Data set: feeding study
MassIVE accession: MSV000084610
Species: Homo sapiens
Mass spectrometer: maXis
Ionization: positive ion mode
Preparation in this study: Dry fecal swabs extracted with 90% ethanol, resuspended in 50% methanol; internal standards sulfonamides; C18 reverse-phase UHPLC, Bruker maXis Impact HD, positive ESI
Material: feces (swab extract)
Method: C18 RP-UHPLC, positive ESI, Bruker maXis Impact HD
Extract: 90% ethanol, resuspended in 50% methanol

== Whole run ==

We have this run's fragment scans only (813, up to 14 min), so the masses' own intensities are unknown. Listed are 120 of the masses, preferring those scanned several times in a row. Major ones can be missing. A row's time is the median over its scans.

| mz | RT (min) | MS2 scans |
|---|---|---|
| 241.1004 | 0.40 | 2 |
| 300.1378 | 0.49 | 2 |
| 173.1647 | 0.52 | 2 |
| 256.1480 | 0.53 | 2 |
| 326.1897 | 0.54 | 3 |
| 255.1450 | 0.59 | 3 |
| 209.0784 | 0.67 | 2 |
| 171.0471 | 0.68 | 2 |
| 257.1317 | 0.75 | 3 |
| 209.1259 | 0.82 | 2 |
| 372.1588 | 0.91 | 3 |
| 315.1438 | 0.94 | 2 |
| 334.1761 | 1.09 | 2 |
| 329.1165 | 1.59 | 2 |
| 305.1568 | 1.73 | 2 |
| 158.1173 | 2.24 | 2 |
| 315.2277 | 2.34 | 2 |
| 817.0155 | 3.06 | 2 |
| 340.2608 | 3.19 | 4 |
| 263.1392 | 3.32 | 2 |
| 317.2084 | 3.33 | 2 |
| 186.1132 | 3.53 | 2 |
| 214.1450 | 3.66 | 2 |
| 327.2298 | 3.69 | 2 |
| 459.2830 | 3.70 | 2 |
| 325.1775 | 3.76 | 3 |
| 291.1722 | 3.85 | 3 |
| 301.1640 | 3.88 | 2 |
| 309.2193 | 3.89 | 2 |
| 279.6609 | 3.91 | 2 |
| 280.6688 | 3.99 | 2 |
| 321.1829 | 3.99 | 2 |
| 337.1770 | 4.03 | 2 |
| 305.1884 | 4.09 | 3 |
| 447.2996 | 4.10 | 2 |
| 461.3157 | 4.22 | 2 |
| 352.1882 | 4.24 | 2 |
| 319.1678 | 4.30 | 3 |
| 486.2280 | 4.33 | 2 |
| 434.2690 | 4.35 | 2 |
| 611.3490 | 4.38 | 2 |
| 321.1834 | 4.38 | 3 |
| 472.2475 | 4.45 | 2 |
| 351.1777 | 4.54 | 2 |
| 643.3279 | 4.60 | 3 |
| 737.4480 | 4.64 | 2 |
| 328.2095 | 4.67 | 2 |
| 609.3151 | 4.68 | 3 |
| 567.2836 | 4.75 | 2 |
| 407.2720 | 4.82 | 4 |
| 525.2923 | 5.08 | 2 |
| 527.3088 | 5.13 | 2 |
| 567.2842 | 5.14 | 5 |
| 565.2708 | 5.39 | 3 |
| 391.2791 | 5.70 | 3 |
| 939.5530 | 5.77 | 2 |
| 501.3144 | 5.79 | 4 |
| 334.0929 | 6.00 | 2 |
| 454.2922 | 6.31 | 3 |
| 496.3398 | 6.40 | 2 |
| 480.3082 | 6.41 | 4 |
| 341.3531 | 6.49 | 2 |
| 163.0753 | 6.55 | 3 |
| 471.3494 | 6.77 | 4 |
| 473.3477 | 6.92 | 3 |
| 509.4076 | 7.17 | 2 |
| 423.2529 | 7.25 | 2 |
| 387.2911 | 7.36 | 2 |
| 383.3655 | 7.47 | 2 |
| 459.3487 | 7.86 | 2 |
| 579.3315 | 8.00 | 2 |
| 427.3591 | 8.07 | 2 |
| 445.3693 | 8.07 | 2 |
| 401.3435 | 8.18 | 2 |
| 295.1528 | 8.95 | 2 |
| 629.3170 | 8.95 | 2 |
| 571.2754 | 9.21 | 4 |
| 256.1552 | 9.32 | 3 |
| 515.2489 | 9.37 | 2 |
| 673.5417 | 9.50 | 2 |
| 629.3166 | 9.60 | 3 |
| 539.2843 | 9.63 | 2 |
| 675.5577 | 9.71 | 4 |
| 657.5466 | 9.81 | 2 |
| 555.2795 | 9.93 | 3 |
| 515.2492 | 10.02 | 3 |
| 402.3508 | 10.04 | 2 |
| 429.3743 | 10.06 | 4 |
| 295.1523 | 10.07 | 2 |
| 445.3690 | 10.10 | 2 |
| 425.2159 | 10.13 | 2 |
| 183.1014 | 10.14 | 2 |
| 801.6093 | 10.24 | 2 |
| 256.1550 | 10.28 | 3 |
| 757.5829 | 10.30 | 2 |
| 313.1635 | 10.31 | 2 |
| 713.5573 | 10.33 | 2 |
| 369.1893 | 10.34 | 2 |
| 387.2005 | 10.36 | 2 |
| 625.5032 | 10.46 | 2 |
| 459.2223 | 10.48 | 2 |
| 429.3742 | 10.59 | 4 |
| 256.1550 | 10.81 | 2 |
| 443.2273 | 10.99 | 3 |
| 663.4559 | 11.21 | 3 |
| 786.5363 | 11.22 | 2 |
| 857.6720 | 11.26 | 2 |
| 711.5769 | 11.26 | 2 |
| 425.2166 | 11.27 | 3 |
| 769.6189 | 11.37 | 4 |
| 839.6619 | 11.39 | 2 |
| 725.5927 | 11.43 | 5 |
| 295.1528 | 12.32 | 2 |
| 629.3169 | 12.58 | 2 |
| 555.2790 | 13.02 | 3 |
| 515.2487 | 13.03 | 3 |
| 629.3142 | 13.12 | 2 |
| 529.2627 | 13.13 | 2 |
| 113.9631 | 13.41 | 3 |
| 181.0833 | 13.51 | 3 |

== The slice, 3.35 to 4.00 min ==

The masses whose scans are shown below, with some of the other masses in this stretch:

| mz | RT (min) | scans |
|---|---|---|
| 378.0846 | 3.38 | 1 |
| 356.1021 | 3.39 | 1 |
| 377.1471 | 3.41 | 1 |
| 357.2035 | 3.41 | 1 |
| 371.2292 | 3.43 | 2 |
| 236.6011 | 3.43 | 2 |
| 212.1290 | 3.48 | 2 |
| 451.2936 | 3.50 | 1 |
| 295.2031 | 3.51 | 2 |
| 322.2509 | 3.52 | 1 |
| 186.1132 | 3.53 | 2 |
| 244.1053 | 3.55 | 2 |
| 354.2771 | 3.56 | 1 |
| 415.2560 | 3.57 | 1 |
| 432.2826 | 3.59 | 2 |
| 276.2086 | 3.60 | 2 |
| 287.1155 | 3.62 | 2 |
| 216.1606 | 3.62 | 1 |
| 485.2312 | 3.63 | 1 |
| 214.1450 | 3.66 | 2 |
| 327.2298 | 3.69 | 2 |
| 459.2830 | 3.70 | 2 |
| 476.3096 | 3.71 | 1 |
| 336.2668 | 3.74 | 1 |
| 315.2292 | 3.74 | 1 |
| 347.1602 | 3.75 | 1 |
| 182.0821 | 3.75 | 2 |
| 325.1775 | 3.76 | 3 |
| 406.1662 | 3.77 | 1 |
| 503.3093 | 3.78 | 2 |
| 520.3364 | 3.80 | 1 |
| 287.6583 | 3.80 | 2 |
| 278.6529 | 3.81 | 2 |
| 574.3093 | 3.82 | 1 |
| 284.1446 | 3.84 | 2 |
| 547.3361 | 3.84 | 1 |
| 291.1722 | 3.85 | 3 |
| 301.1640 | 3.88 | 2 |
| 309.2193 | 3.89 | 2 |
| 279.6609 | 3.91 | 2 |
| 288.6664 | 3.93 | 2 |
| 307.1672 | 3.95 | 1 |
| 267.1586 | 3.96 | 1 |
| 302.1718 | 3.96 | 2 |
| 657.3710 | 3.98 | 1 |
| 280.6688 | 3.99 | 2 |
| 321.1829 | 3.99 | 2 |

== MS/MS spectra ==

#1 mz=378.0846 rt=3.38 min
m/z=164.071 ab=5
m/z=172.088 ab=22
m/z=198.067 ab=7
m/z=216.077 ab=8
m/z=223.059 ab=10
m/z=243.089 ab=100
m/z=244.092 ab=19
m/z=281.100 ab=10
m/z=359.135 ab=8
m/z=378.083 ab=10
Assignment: No formula scored well. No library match.

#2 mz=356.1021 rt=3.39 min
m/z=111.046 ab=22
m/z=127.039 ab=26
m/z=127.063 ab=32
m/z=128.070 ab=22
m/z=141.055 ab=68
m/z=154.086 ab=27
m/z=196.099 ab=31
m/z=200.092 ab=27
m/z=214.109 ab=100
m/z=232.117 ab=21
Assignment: By mass alone: 111.046 C6H7O2+. Ranked ion formulas (unconfirmed): C12H22NO9S+, score 0.43; C15H18NO9+, score 0.08. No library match.

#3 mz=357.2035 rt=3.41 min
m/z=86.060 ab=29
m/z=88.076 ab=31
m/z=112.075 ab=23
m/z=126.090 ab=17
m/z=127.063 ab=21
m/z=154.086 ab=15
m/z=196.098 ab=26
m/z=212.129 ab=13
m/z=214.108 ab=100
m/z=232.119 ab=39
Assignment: By mass alone: 88.076 C4H10NO+, 86.060 C4H8NO+. Ranked ion formulas (unconfirmed): C17H29N2O6+, score 0.21. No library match.

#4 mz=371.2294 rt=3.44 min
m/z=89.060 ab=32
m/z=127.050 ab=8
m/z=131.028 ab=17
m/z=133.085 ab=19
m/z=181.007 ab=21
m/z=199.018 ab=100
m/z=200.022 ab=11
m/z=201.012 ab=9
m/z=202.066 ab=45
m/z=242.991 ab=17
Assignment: Composition C16H35O9+; not identified further.

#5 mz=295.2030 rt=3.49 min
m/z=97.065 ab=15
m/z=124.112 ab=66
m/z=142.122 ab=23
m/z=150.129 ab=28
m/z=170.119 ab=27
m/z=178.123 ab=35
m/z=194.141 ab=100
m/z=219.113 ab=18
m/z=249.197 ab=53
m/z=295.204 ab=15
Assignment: Ion formula probably C16H27N2O3+.
Annotated peaks:
97.065 C6H9O+
124.112 C8H14N+
142.122 C8H16NO+
150.129 C10H16N+
170.119 C9H16NO2+
178.123 C11H16NO+
249.197 C15H25N2O+
295.204 C16H27N2O3+ precursor

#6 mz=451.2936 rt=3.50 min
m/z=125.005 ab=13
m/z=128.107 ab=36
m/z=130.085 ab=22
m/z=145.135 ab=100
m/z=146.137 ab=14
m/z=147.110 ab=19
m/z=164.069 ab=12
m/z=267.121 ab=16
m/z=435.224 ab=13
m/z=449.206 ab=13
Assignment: No formula scored well. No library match.

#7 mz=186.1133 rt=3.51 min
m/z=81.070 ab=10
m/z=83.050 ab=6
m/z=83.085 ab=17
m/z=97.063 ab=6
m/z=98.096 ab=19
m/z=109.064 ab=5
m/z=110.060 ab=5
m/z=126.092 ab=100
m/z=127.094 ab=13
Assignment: Composition C9H16NO3+; not identified further.
Annotated peaks:
81.070 C6H9+
83.050 C5H7O+
83.085 C6H11+
97.063 C6H9O+
98.096 C6H12N+
109.064 C7H9O+
110.060 C6H8NO+
126.092 C7H12NO+

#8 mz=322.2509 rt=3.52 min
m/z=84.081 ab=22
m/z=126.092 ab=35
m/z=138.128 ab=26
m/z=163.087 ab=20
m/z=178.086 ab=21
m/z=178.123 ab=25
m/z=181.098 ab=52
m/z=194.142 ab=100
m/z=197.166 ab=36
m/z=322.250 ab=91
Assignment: Ranked ion formulas (unconfirmed): C18H32N3O2+, score 0.71. The first would be C18H31N3O2 as [M+H]+. Under C18H32N3O2+: assigned ions: 197.166 C11H21N2O+, 181.098 C9H13N2O2+, 178.123 C11H16NO+, 178.086 C10H12NO2+, 163.087 C9H11N2O+, 138.128 C9H16N+, 126.092 C7H12NO+, 84.081 C5H10N+. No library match.

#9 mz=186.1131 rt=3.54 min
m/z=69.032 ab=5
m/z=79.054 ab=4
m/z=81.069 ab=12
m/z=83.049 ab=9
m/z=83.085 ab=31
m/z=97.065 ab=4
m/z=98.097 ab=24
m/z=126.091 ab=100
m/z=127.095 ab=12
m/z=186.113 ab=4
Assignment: Likely formula C9H15NO3 ([M+H]+, ion C9H16NO3+).
Annotated peaks:
69.032 C4H5O+
79.054 C6H7+
81.069 C6H9+
83.049 C5H7O+
83.085 C6H11+
97.065 C6H9O+
98.097 C6H12N+
126.091 C7H12NO+
186.113 C9H16NO3+ precursor

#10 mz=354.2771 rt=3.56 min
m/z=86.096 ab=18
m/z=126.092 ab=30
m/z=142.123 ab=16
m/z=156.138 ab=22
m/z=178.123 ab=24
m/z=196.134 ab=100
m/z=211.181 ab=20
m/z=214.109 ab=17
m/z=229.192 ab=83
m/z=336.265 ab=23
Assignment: Neutral losses: H2O to 336.265. Ranked ion formulas (unconfirmed): C19H36N3O3+, score 0.89. The first would be C19H35N3O3 as [M+H]+. Under C19H36N3O3+: peaks explained: 336.265 C19H34N3O2+, 229.192 C12H25N2O2+, 211.181 C12H23N2O+, 196.134 C11H18NO2+, 178.123 C11H16NO+, 156.138 C9H18NO+, 142.123 C8H16NO+, 126.092 C7H12NO+, 86.096 C5H12N+. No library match.

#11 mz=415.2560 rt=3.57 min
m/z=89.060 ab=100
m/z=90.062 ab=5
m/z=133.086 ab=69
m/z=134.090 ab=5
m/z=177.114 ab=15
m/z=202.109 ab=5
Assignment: [M+H]+ of C18H38O10: Nonaethylene glycol, OCCOCCOCCOCCOCCOCCOCCOCCOCCO.
Ranked candidates for C18H38O10 [M+H]+:
Nonaethylene glycol, OCCOCCOCCOCCOCCOCCOCCOCCOCCO: 0.93
something else: 0.07
Annotated peaks:
89.060 C4H9O2+ (*CCOCCO)
133.086 C6H13O3+ (*CCOCCOCCO)

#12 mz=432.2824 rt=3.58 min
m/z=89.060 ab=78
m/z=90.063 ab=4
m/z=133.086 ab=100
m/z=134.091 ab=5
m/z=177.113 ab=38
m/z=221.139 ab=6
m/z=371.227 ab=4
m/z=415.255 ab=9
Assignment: Appears at about the same time as scan 11, and the two masses fit one molecule, C18H38O10, as [M+H]+ there and [M+NH4]+ here. [M+NH4]+ of C18H38O10, probably Nonaethylene glycol, OCCOCCOCCOCCOCCOCCOCCOCCOCCO.
Ranked candidates for C18H38O10 [M+NH4]+:
Nonaethylene glycol, OCCOCCOCCOCCOCCOCCOCCOCCOCCO: 0.85
something else: 0.15
Annotated peaks:
89.060 C4H9O2+ (*CCOCCO)
133.086 C6H13O3+ (*CCOCCOCCO)
177.113 C8H17O4+ (*CCOCCOCCOCCO)
221.139 C10H21O5+ (*CCOCCOCCOCCOCCO)
371.227 C16H35O9+ (*OCCOCCOCCOCCOCCOCCOCCOCCO)
415.255 C18H39O10+

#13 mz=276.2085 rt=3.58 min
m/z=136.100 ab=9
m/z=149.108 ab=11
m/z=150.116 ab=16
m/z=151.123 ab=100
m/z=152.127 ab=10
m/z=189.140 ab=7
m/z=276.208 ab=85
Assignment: Ion formula probably C16H26N3O+.
Annotated peaks:
149.108 C9H13N2+
151.123 C9H15N2+
189.140 C12H17N2+
276.208 C16H26N3O+ precursor

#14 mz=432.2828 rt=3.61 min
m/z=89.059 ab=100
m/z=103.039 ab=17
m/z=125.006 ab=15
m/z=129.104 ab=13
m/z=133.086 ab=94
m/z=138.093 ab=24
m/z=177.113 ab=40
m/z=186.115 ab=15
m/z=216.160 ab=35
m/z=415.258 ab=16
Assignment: Comes out with scan 11, and the two masses fit one molecule, C18H38O10, as [M+H]+ there and [M+NH4]+ here. So this ion is probably C18H42NO10+.
Annotated peaks:
89.059 C4H9O2+
103.039 C4H7O3+
133.086 C6H13O3+
177.113 C8H17O4+
186.115 C9H16NO3+
216.160 C11H22NO3+
415.258 C18H39O10+

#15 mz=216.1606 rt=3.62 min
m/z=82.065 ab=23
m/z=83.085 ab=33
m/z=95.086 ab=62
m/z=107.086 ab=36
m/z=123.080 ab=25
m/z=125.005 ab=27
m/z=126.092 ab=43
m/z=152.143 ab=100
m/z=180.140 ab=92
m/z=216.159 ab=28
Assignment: Composition C11H22NO3+; not identified further.
Annotated peaks:
82.065 C5H8N+
83.085 C6H11+
95.086 C7H11+
107.086 C8H11+
126.092 C7H12NO+
152.143 C10H18N+
180.140 C11H18NO+
216.159 C11H22NO3+ precursor

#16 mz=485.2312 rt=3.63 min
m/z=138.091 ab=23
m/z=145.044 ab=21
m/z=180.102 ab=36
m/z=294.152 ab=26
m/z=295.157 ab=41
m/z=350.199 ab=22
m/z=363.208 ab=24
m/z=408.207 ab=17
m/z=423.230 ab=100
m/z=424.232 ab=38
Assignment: Ranked ion formulas (unconfirmed): C23H37N2O7S+, score 0.16. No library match.

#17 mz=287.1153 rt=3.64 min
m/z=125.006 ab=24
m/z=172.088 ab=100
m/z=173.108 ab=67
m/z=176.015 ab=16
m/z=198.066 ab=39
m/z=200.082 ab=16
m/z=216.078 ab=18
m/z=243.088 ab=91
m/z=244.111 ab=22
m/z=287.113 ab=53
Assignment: Tentatively 10-(2-hydroxyethyl)-7,8-dimethylbenzo[g]pteridine-2,4-dione, Cc1cc2nc3c(=O)[nH]c(=O)nc-3n(CCO)c2cc1C (C14H14N4O3, [M+H]+).
Ranked candidates for C14H14N4O3 [M+H]+:
10-(2-hydroxyethyl)-7,8-dimethylbenzo[g]pteridine-2,4-dione, Cc1cc2nc3c(=O)[nH]c(=O)nc-3n(CCO)c2cc1C: 0.68
something else: 0.32
Annotated peaks:
172.088 C10H10N3+
173.108 C11H13N2+
198.066 C11H8N3O+
200.082 C11H10N3O+
216.078 C11H10N3O2+
243.088 C12H11N4O2+
244.111 C13H14N3O2+
287.113 C14H15N4O3+ precursor

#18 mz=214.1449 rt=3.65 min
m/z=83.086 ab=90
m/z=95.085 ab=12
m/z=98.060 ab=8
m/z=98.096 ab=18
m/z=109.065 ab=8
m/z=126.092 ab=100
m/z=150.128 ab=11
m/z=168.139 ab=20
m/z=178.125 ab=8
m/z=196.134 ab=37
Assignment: Composition C11H20NO3+; not identified further.
Annotated peaks:
83.086 C6H11+
95.085 C7H11+
98.060 C5H8NO+
98.096 C6H12N+
109.065 C7H9O+
126.092 C7H12NO+
150.128 C10H16N+
168.139 C10H18NO+
196.134 C11H18NO2+

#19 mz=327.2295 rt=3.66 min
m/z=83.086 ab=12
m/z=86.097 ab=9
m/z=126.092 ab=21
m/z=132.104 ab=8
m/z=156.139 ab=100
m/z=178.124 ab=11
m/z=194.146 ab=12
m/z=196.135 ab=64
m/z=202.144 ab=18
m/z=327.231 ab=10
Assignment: Ion formula probably C17H31N2O4+.
Annotated peaks:
83.086 C6H11+
86.097 C5H12N+
126.092 C7H12NO+
132.104 C6H14NO2+
156.139 C9H18NO+
178.124 C11H16NO+
196.135 C11H18NO2+
202.144 C10H20NO3+
327.231 C17H31N2O4+ precursor

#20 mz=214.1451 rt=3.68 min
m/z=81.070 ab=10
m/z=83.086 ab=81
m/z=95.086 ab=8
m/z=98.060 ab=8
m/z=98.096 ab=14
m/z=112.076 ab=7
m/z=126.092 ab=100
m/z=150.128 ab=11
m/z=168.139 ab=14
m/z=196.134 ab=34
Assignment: Composition C11H20NO3+; not identified further.
Annotated peaks:
81.070 C6H9+
83.086 C6H11+
95.086 C7H11+
98.060 C5H8NO+
98.096 C6H12N+
112.076 C6H10NO+
126.092 C7H12NO+
150.128 C10H16N+
168.139 C10H18NO+
196.134 C11H18NO2+

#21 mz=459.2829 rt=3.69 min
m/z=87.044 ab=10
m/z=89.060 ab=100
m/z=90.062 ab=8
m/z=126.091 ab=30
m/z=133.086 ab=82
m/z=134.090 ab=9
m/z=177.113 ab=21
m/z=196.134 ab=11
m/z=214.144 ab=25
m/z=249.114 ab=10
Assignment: [M+H]+ of C20H42O11, probably decaethylene glycol, OCCOCCOCCOCCOCCOCCOCCOCCOCCOCCO.
Ranked candidates for C20H42O11 [M+H]+:
decaethylene glycol, OCCOCCOCCOCCOCCOCCOCCOCCOCCOCCO: 0.82
something else: 0.18
Annotated peaks:
87.044 C4H7O2+
89.060 C4H9O2+ (*CCOCCO)
133.086 C6H13O3+ (*CCOCCOCCO)
177.113 C8H17O4+ (*CCOCCOCCOCCO)
249.114 C14H17O4+

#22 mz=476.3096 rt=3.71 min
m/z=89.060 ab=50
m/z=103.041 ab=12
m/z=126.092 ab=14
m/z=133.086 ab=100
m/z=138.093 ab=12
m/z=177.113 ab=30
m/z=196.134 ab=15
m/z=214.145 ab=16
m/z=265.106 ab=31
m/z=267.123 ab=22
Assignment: Comes out with scan 21, and the two masses fit one molecule, C20H42O11, as [M+H]+ there and [M+NH4]+ here. [M+NH4]+ of C20H42O11, probably decaethylene glycol, OCCOCCOCCOCCOCCOCCOCCOCCOCCOCCO.
Ranked candidates for C20H42O11 [M+NH4]+:
decaethylene glycol, OCCOCCOCCOCCOCCOCCOCCOCCOCCOCCO: 0.85
something else: 0.15
Annotated peaks:
89.060 C4H9O2+ (*CCOCCO)
133.086 C6H13O3+ (*CCOCCOCCO)
177.113 C8H17O4+ (*CCOCCOCCOCCO)
196.134 C11H18NO2+
214.145 C11H20NO3+

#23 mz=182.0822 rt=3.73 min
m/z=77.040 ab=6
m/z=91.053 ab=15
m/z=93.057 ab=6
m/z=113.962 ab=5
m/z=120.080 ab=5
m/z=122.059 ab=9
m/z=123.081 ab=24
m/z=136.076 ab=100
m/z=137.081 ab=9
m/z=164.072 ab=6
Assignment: Likely formula C9H11NO3 ([M+H]+, ion C9H12NO3+).
Annotated peaks:
77.040 C6H5+
91.053 C7H7+
120.080 C8H10N+
122.059 C7H8NO+
136.076 C8H10NO+
164.072 C9H10NO2+

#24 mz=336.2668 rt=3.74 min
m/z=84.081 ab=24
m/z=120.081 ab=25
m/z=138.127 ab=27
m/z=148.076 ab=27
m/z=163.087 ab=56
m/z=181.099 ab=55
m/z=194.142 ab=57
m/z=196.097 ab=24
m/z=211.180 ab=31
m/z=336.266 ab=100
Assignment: By mass alone: 84.081 C5H10N+. Ranked ion formulas (unconfirmed): C19H34N3O2+, score 0.18. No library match.

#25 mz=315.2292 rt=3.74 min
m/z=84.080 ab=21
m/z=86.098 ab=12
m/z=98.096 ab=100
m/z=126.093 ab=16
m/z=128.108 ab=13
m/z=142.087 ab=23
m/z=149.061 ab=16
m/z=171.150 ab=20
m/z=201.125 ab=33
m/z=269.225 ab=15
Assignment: Ion formula probably C16H31N2O4+.
Annotated peaks:
84.080 C5H10N+
86.098 C5H12N+
98.096 C6H12N+
128.108 C7H14NO+
142.087 C7H12NO2+
149.061 C9H9O2+
171.150 C9H19N2O+
269.225 C15H29N2O2+

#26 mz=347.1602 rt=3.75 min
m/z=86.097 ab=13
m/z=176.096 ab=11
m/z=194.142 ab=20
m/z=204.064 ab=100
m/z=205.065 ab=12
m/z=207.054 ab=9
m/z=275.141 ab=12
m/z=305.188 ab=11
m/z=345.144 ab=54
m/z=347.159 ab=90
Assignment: Ranked ion formulas (unconfirmed): C19H21F2N2O2+, score 0.73. The first would be C19H20F2N2O2 as [M+H]+. Under C19H21F2N2O2+: peaks explained: 207.054 C10H8FN2O2+, 204.064 C12H8F2N+, 86.097 C5H12N+. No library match.

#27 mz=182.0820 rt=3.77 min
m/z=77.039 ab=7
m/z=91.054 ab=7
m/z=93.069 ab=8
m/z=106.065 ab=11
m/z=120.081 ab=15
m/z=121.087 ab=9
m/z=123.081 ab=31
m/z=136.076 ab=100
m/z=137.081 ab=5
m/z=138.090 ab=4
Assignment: Likely formula C9H11NO3 ([M+H]+, ion C9H12NO3+).
Annotated peaks:
77.039 C6H5+
91.054 C7H7+
93.069 C7H9+
106.065 C7H8N+
120.081 C8H10N+
136.076 C8H10NO+
138.090 C8H12NO+

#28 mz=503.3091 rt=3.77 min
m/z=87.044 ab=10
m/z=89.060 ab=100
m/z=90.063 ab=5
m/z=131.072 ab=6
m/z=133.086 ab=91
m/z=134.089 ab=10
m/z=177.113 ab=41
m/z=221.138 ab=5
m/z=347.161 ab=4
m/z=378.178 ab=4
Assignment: Neutral formula C22H46O12 ([M+H]+); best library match undecaethylene glycol, SMILES OCCOCCOCCOCCOCCOCCOCCOCCOCCOCCOCCO.
Annotated peaks:
87.044 C4H7O2+
89.060 C4H9O2+ (*CCOCCO)
133.086 C6H13O3+ (*CCOCCOCCO)
177.113 C8H17O4+ (*CCOCCOCCOCCO)
221.138 C10H21O5+ (*CCOCCOCCOCCOCCO)

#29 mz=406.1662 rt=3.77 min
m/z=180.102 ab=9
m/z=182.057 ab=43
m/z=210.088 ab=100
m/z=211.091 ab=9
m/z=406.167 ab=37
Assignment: Ion formula probably C19H25ClN5O3+.

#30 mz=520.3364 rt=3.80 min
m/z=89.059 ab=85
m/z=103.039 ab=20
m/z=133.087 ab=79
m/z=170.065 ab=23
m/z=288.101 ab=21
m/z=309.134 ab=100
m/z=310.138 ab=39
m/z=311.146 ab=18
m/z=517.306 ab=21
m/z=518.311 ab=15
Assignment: Comes out with scan 28, and the two masses fit one molecule, C22H46O12, as [M+H]+ there and [M+NH4]+ here. The ion is then C22H50NO12+.

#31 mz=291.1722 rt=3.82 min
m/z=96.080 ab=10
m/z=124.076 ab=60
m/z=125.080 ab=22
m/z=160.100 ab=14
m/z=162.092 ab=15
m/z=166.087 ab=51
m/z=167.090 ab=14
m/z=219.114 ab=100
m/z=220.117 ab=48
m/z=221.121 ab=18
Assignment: Ranked ion formulas (unconfirmed): C16H23N2O3+, score 0.27. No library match.

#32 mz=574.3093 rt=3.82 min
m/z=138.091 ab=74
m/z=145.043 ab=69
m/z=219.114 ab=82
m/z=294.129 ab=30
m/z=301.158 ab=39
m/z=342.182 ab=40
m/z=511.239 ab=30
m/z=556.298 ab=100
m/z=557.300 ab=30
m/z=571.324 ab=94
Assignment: Likely formula C29H43N5O5S ([M+H]+, ion C29H44N5O5S+).
Annotated peaks:
138.091 C8H12NO+
145.043 C5H9N2OS+
511.239 C27H35N4O4S+
556.298 C29H42N5O4S+

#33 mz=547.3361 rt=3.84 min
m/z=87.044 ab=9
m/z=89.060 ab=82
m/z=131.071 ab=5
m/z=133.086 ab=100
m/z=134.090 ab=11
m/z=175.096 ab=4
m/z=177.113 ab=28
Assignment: [M+H]+ of C24H50O13, probably dodecaethylene glycol, OCCOCCOCCOCCOCCOCCOCCOCCOCCOCCOCCOCCO.
Ranked candidates for C24H50O13 [M+H]+:
dodecaethylene glycol, OCCOCCOCCOCCOCCOCCOCCOCCOCCOCCOCCOCCO: 0.81
something else: 0.19
Annotated peaks:
87.044 C4H7O2+
89.060 C4H9O2+ (*CCOCCO)
131.071 C6H11O3+
133.086 C6H13O3+ (*CCOCCOCCO)
175.096 C8H15O4+
177.113 C8H17O4+ (*CCOCCOCCOCCO)

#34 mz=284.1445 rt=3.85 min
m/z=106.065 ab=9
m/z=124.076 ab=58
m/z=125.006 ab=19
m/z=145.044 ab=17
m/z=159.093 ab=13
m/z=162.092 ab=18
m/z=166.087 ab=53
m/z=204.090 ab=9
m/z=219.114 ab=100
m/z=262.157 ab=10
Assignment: Ranked ion formulas (unconfirmed): C13H22N3O2S+, score 0.14. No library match.

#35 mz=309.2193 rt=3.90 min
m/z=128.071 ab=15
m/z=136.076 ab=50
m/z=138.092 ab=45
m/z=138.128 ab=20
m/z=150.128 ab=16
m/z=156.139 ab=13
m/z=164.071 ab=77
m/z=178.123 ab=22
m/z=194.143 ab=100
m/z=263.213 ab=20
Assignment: Likely formula C17H28N2O3 ([M+H]+, ion C17H29N2O3+).
Annotated peaks:
128.071 C6H10NO2+
136.076 C8H10NO+
138.092 C8H12NO+
138.128 C9H16N+
150.128 C10H16N+
156.139 C9H18NO+
164.071 C9H10NO2+
178.123 C11H16NO+
263.213 C16H27N2O+

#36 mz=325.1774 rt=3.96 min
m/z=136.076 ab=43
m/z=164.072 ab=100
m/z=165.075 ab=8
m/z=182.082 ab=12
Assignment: Composition C16H25N2O5+; not identified further. This ion alone may not settle the call.
Annotated peaks:
136.076 C8H10NO+
164.072 C9H10NO2+
182.082 C9H12NO3+

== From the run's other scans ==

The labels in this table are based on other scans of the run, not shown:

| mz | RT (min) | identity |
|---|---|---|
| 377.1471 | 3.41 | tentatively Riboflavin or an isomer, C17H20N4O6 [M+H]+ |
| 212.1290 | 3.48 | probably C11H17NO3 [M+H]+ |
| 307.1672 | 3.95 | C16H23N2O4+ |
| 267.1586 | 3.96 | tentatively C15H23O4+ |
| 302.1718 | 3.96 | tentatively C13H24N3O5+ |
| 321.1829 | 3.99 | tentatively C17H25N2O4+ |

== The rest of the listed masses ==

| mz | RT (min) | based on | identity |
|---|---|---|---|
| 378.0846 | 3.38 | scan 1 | unknown |
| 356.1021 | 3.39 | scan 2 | unknown |
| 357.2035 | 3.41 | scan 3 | unknown |
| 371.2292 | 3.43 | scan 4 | probably C16H35O9+, in a PEG-type series, so probably a contaminant |
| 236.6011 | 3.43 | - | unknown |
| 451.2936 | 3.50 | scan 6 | unknown |
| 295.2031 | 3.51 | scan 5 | tentatively C16H27N2O3+ |
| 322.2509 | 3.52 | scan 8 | unknown |
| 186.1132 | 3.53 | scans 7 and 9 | probably C9H15NO3 [M+H]+ |
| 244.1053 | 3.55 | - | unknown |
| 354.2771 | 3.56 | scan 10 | unknown |
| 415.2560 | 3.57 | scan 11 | Nonaethylene glycol, C18H38O10 [M+H]+, usually a lab contaminant |
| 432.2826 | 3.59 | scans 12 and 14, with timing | probably [M+NH4]+ of the molecule that gives 415.2560 (Nonaethylene glycol), usually a lab contaminant |
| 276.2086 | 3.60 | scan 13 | tentatively C16H26N3O+ |
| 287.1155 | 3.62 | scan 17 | tentatively 10-(2-hydroxyethyl)-7,8-dimethylbenzo[g]pteridine-2,4-dione, C14H14N4O3 [M+H]+ |
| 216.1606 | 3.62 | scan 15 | C11H22NO3+ |
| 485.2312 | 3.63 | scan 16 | unknown |
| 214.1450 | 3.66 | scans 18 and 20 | C11H20NO3+ |
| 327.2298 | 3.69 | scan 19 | tentatively C17H31N2O4+ |
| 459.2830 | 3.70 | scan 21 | likely decaethylene glycol, C20H42O11 [M+H]+, usually a lab contaminant |
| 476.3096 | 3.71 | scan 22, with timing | probably [M+NH4]+ of the molecule that gives 459.2830 (likely decaethylene glycol), usually a lab contaminant |
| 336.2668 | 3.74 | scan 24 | unknown |
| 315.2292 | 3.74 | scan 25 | tentatively C16H31N2O4+ |
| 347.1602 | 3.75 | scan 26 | unknown |
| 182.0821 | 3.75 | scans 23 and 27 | probably C9H11NO3 [M+H]+ |
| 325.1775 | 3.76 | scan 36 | probably C16H25N2O5+ |
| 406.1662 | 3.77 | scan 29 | tentatively C19H25ClN5O3+ |
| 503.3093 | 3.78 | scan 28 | putatively undecaethylene glycol, C22H46O12 [M+H]+, usually a lab contaminant |
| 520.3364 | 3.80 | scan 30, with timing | probably [M+NH4]+ of the molecule that gives 503.3093 (putatively undecaethylene glycol), usually a lab contaminant |
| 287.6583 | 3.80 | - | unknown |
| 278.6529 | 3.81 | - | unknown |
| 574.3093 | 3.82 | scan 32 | probably C29H43N5O5S [M+H]+ |
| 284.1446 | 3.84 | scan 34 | unknown |
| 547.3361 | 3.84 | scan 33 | likely dodecaethylene glycol, C24H50O13 [M+H]+, usually a lab contaminant |
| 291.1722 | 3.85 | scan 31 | unknown |
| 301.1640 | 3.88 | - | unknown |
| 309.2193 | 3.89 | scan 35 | probably C17H28N2O3 [M+H]+ |
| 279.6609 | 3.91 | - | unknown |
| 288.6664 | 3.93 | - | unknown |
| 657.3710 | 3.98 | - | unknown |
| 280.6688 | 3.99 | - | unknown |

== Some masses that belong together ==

- At 3.57 min, 2 masses probably come from one molecule, Nonaethylene glycol (C18H38O10), usually a lab contaminant: 415.2560 [M+H]+ and 432.2826 [M+NH4]+.
- At 3.70 min, 2 masses probably come from one molecule, likely decaethylene glycol (C20H42O11), usually a lab contaminant: 459.2830 [M+H]+ and 476.3096 [M+NH4]+.
- At 3.78 min, 2 masses probably come from one molecule, putatively undecaethylene glycol (C22H46O12), usually a lab contaminant: 503.3093 [M+H]+ and 520.3364 [M+NH4]+.